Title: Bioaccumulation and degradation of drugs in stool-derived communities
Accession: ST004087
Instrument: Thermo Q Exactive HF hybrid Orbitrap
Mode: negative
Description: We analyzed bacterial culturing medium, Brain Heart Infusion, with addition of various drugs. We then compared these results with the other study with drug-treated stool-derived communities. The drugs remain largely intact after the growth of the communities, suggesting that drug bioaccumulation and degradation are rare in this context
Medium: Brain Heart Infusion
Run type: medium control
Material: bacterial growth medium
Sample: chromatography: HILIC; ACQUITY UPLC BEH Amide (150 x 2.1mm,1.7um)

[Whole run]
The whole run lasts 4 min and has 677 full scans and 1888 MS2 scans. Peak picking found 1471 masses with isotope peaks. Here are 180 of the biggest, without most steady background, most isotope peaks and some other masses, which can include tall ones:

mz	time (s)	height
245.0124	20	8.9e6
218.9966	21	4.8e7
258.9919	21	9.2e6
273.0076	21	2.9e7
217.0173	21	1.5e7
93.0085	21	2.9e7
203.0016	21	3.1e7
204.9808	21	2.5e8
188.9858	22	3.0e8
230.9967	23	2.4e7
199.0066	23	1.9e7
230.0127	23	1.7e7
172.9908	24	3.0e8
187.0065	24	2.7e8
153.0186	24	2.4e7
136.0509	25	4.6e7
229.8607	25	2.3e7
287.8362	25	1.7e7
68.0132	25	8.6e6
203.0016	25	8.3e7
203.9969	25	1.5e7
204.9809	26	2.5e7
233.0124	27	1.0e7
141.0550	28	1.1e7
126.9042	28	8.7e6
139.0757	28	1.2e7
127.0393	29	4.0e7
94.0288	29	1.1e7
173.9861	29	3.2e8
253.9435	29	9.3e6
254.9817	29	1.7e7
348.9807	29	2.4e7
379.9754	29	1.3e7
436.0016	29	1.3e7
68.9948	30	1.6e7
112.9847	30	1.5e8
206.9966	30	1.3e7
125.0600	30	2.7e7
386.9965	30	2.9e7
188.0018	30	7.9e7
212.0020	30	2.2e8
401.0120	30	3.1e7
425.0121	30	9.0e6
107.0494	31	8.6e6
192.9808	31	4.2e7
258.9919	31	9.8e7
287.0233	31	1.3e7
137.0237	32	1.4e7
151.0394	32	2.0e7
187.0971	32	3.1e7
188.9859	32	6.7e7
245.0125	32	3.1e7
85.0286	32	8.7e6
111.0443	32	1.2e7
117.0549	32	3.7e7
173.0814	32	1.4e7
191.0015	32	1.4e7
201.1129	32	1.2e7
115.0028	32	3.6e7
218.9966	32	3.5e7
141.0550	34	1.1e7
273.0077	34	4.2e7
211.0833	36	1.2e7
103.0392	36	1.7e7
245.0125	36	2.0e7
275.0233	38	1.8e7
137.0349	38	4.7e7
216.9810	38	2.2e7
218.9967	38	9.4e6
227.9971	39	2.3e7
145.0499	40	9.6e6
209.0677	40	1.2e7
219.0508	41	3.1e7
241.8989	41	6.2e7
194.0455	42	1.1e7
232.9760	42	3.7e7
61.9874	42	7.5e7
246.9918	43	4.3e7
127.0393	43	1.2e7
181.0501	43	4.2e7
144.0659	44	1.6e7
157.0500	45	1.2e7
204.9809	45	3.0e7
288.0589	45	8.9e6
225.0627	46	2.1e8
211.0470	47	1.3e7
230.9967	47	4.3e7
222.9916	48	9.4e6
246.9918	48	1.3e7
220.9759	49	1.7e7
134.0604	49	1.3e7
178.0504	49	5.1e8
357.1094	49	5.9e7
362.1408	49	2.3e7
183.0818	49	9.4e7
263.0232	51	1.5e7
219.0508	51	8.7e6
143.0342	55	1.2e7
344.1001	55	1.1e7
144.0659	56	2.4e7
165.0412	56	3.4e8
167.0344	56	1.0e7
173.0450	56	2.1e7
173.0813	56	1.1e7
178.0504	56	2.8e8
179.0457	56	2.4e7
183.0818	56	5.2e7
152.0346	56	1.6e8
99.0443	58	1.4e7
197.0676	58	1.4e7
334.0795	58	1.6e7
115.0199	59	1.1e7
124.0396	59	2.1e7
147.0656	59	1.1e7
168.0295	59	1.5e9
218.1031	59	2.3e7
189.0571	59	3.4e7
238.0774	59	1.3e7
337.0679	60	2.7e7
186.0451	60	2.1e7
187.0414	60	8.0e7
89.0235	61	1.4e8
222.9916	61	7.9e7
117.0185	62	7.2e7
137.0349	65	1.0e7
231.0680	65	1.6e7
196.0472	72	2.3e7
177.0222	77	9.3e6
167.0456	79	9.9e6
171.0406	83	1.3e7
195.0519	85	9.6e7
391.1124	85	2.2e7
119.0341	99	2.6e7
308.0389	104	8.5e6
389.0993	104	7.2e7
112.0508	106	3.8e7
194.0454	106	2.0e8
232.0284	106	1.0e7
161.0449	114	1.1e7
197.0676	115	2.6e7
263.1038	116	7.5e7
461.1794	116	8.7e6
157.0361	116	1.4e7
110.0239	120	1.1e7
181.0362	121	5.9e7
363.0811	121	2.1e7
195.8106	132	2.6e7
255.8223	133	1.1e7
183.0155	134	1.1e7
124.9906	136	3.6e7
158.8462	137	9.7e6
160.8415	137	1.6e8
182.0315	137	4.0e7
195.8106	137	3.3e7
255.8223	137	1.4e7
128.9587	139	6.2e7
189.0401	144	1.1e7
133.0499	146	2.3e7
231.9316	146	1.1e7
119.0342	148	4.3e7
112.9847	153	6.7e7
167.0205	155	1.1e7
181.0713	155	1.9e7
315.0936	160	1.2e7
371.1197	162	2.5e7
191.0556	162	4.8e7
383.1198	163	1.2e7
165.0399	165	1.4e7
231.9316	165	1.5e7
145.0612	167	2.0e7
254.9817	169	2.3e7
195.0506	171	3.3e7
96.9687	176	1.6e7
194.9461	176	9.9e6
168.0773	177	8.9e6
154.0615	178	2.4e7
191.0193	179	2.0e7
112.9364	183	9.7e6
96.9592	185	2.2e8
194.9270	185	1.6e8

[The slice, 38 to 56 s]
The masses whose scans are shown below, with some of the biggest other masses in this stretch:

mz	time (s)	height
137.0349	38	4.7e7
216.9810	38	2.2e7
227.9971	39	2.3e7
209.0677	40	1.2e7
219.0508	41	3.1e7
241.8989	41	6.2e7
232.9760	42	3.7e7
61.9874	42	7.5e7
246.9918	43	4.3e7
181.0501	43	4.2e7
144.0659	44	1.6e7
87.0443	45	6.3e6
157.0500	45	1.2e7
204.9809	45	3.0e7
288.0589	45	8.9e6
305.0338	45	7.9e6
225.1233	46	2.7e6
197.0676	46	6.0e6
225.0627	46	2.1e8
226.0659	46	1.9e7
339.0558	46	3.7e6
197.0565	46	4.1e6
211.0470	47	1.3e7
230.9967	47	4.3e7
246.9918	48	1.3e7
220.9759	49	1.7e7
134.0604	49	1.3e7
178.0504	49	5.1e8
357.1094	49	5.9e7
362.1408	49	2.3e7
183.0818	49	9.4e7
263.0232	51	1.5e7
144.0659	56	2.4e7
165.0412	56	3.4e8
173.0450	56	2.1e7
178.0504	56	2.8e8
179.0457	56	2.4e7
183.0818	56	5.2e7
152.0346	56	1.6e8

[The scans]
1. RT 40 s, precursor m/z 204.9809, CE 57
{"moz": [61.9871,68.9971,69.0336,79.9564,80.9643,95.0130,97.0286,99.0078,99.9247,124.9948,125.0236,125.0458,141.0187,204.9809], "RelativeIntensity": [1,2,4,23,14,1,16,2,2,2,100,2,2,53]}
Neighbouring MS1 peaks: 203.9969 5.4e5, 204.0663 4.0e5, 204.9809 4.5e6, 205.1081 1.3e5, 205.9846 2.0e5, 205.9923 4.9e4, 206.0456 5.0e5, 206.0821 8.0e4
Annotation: Tentative composition C6H5O6S-. (p = 0.80).
Peak assignments: 204.9809 precursor; 125.0236 C6H5O3-; 97.0286 C5H5O2-; 80.9643 HO3S-

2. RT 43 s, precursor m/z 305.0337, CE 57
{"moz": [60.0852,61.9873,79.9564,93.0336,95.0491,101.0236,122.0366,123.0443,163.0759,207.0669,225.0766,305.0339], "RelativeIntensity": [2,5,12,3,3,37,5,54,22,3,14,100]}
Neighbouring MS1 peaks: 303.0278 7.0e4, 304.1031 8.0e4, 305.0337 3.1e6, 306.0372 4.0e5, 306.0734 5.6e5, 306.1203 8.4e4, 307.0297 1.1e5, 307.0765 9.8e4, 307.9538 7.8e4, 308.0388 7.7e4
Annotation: Tentatively O=C(O)CCC(O)Cc1cc(O)cc(OS(=O)(=O)O)c1 or a related isomer (C11H14O8S, [M-H]-). (p = 0.51).
Possible structures for C11H14O8S [M-H]- (probability): O=C(O)CCC(O)Cc1cc(O)cc(OS(=O)(=O)O)c1 17%; 4-Hydroxy-5-(3',4'-dihydroxyphenyl)-valeric acid 4'-sulfate, O=C(O)CCC(O)Cc1ccc(OS(=O)(=O)O)c(O)c1 4%; not listed 79%
Peak assignments: 305.0339 precursor; 225.0766 C11H13O5-; 207.0669 C11H11O4-; 163.0759 C10H11O2-; 123.0443 C7H7O2-; 101.0236 C4H5O3-; 95.0491 C6H7O-; 93.0336 C6H5O-

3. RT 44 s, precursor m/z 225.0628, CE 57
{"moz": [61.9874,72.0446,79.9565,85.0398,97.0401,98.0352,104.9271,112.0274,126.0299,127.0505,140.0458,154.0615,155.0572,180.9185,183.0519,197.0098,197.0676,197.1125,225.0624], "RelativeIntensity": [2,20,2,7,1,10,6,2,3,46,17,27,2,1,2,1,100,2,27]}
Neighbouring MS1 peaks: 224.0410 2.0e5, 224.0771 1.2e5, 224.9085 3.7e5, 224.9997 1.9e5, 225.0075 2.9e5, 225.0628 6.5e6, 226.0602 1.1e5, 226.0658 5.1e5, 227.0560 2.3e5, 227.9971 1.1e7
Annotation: The ion is C8H9N4O4-. (p = 1.00).
Peak assignments: 225.0624 precursor; 197.0676 C7H9N4O3-; 154.0615 C6H8N3O2-; 140.0458 C5H6N3O2-; 127.0505 C5H7N2O2-; 98.0352 C3H4N3O-; 85.0398 C3H5N2O-; 72.0446 C3H6NO-

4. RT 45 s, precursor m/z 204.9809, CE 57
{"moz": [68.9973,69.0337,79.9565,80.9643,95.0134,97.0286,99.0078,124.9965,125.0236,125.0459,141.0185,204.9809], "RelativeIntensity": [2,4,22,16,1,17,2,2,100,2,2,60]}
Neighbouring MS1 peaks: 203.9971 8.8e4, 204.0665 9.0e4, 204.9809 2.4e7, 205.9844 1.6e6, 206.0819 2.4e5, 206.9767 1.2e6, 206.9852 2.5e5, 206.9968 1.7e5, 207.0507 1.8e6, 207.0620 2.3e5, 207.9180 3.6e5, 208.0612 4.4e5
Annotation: Tentative composition C6H5O6S-. (p = 0.80).
Peak assignments: 204.9809 precursor; 125.0236 C6H5O3-; 97.0286 C5H5O2-; 80.9643 HO3S-; 69.0337 C4H5O-

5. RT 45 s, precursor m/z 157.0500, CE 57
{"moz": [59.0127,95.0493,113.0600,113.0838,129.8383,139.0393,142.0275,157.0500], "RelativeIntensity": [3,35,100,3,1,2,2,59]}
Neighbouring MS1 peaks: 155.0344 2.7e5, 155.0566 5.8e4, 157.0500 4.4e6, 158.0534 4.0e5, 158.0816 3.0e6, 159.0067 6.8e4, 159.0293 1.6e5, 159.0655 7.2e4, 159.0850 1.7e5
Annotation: C7H9O4-; most likely C7H10O4 as [M-H]-. No structure assigned. (p = 0.96).
Possible structures for C7H10O4 [M-H]- (probability): hept-2-enedioic acid, O=C(O)C=CCCCC(=O)O 18%; 4-hydroxy-3-oxocyclohexane-1-carboxylic acid, O=C1CC(C(=O)O)CCC1O 4%; not listed 78%
Peak assignments: 157.0500 precursor; 113.0600 C6H9O2-; 95.0493 C6H7O-

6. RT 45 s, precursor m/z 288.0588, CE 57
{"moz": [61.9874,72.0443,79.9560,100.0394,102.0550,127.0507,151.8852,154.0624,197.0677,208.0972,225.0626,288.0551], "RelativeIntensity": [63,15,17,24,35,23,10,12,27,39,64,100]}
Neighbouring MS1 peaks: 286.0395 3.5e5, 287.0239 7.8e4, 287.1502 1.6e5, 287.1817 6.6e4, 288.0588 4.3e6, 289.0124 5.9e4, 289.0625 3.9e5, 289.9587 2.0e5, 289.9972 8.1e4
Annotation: Comes out with scan 3, and the two masses fit one molecule, C8H10N4O4, as [M-H]- there and [M+NO3]- here. Going by this scan only: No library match. No formula scored well.

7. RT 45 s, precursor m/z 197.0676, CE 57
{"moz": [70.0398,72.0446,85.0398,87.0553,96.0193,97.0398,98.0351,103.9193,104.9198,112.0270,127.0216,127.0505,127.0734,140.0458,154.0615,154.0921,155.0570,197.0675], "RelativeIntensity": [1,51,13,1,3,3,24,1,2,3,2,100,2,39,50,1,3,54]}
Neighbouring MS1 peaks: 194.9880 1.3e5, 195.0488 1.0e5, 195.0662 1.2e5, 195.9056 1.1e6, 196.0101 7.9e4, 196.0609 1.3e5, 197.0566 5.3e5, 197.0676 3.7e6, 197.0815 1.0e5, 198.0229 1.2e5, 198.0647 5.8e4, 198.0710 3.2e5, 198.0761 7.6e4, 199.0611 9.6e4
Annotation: Elutes with scan 3, which has this ion among its fragments, so it may be a piece broken off in the ion source. Without that clue: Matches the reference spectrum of 5-Acetylamino-6-amino-3-methyluracil. Formula C7H10N4O3, ion [M-H]-, structure CC(=O)Nc1c(N)[nH]c(=O)n(C)c1=O.
Peak assignments: 197.0675 precursor; 155.0570 C5H7N4O2-; 154.0615 C6H8N3O2-; 140.0458 C5H6N3O2-; 127.0505 C5H7N2O2-; 98.0351 C3H4N3O-; 97.0398 C4H5N2O-; 87.0553 C3H7N2O-; 85.0398 C3H5N2O-; 72.0446 C3H6NO-

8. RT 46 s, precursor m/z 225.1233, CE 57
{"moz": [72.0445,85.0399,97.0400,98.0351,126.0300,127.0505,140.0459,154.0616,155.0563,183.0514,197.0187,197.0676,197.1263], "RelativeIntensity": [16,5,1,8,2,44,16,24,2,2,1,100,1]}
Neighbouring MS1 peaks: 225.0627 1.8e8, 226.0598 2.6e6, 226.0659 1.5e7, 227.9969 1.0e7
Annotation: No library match. No formula scored well. The spectrum may be mixed.

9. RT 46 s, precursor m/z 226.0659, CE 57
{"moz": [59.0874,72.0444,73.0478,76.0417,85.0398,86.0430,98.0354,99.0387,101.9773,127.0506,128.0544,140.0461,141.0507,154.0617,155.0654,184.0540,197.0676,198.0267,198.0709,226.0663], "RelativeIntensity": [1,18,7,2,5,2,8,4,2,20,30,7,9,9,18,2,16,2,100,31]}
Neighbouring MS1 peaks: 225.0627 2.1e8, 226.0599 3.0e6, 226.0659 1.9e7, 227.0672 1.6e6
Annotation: The ion is C8H9N4O4-. The selected precursor is its M+1 isotope peak.

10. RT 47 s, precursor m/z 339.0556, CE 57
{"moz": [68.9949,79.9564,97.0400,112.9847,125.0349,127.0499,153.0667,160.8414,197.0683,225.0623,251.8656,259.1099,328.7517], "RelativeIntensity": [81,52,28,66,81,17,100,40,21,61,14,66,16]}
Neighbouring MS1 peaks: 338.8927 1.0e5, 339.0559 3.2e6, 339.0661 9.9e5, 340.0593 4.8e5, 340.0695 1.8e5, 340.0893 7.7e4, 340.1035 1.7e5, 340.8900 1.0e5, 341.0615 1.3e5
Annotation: Elutes with scan 3, and together they fit one molecule, C8H10N4O4, as [M-H]- there and [M+CF3COO]- here. The ion is then C10H10F3N4O6-.

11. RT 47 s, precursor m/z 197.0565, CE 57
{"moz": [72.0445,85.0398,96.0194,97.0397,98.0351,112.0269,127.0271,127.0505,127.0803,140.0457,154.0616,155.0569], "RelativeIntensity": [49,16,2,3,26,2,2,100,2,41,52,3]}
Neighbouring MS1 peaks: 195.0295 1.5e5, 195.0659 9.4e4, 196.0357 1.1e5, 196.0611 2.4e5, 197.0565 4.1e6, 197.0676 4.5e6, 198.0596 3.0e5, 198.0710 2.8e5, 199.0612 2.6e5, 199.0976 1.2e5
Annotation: Tentative composition C7H14ClO4-. Another ion of the same compound would help confirm this. Some main peaks are unassigned, so the spectrum may be mixed. The spectrum may be mixed.

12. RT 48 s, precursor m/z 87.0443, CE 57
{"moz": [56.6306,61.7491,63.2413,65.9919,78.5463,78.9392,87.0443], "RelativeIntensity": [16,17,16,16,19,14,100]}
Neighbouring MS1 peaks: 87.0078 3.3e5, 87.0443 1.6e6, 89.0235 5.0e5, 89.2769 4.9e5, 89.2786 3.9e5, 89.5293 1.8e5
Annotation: The ion is C4H7O2-. May be an in-source fragment.

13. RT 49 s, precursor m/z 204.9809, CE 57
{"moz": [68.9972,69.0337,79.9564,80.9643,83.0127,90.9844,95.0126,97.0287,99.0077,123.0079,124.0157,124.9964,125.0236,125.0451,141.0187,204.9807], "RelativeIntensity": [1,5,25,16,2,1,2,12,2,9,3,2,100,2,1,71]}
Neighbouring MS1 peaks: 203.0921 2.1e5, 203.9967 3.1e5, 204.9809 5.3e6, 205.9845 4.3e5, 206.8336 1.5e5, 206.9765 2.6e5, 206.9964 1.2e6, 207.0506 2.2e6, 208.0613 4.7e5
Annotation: Tentative composition C6H5O6S-. (p = 0.80).
Peak assignments: 204.9807 precursor; 125.0236 C6H5O3-; 97.0287 C5H5O2-; 80.9643 HO3S-; 69.0337 C4H5O-

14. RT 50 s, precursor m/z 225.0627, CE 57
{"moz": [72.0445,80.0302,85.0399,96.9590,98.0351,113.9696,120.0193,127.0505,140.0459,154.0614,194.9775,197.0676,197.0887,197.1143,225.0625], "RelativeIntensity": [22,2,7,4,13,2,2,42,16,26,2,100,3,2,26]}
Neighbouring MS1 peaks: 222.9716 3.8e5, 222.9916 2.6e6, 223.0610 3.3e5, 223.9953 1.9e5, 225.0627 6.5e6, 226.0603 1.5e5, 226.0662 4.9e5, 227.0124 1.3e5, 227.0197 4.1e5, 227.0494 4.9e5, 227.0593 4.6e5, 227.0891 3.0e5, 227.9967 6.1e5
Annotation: The ion is C8H9N4O4-. (p = 1.00).
Peak assignments: 225.0625 precursor; 197.0676 C7H9N4O3-; 154.0614 C6H8N3O2-; 140.0459 C5H6N3O2-; 127.0505 C5H7N2O2-; 98.0351 C3H4N3O-; 85.0399 C3H5N2O-; 72.0445 C3H6NO-

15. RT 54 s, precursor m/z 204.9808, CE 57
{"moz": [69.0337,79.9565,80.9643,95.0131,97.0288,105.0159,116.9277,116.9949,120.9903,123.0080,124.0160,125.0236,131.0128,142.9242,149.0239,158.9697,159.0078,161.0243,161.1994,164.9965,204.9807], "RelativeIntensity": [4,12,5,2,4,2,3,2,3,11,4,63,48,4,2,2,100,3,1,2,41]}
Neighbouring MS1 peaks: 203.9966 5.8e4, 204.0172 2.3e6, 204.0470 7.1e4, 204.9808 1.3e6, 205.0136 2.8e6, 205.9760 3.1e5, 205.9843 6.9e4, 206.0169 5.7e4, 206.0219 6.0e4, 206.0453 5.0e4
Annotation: C6H5O6S-; most likely C6H6O6S as [M-H]-. No structure assigned. Some main peaks are unassigned, so the spectrum may be mixed. The spectrum may be mixed.

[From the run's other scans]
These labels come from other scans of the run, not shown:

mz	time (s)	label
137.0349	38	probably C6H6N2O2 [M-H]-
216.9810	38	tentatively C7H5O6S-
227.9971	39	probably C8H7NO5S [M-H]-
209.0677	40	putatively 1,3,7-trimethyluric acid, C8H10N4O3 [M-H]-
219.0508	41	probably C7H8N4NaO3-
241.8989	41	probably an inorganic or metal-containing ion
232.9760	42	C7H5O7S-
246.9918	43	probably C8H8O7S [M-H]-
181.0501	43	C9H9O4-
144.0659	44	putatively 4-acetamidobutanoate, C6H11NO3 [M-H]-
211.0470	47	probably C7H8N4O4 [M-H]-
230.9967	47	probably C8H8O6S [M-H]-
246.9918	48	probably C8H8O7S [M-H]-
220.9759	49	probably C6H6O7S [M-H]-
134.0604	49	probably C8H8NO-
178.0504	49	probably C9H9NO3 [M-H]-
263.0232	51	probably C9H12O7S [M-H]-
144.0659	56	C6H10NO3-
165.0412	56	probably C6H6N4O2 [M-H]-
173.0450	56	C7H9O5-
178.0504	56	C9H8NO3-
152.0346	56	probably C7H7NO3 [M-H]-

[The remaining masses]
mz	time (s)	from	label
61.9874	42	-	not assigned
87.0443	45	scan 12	probably C4H7O2-
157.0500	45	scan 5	probably C7H10O4 [M-H]-
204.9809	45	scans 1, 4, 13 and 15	probably C6H6O6S [M-H]- (the spectrum may be mixed)
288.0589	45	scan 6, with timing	probably [M+NO3]- of the molecule that gives 225.0627 (C8H10N4O4)
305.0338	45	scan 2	tentatively O=C(O)CCC(O)Cc1cc(O)cc(OS(=O)(=O)O)c1 or an isomer, C11H14O8S [M-H]-
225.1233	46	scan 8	not assigned
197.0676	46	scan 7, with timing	putatively 5-Acetylamino-6-amino-3-methyluracil, C7H10N4O3 [M-H]-, though it may just be an in-source fragment of the molecule that gives 225.0627 (C8H10N4O4)
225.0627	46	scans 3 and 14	C8H9N4O4-, which with 288.0589 and 339.0558 fits [M-H]- of C8H10N4O4
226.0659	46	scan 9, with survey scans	probably an isotope peak of 225.0627
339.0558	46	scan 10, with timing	probably [M+CF3COO]- of the molecule that gives 225.0627 (C8H10N4O4)
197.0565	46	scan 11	tentatively C7H14ClO4- (the spectrum may be mixed)
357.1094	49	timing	probably [2M-H]- of the molecule that gives 178.0504 (C9H9NO3)
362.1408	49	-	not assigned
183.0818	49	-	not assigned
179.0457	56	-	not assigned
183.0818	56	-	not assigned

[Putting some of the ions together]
- At 46 s, 3 masses probably come from one molecule, C8H10N4O4: 225.0627 [M-H]-, 288.0589 [M+NO3]- and 339.0558 [M+CF3COO]-.
- At 49 s, 2 masses probably come from one molecule, C9H9NO3: 178.0504 [M-H]- and 357.1094 [2M-H]-.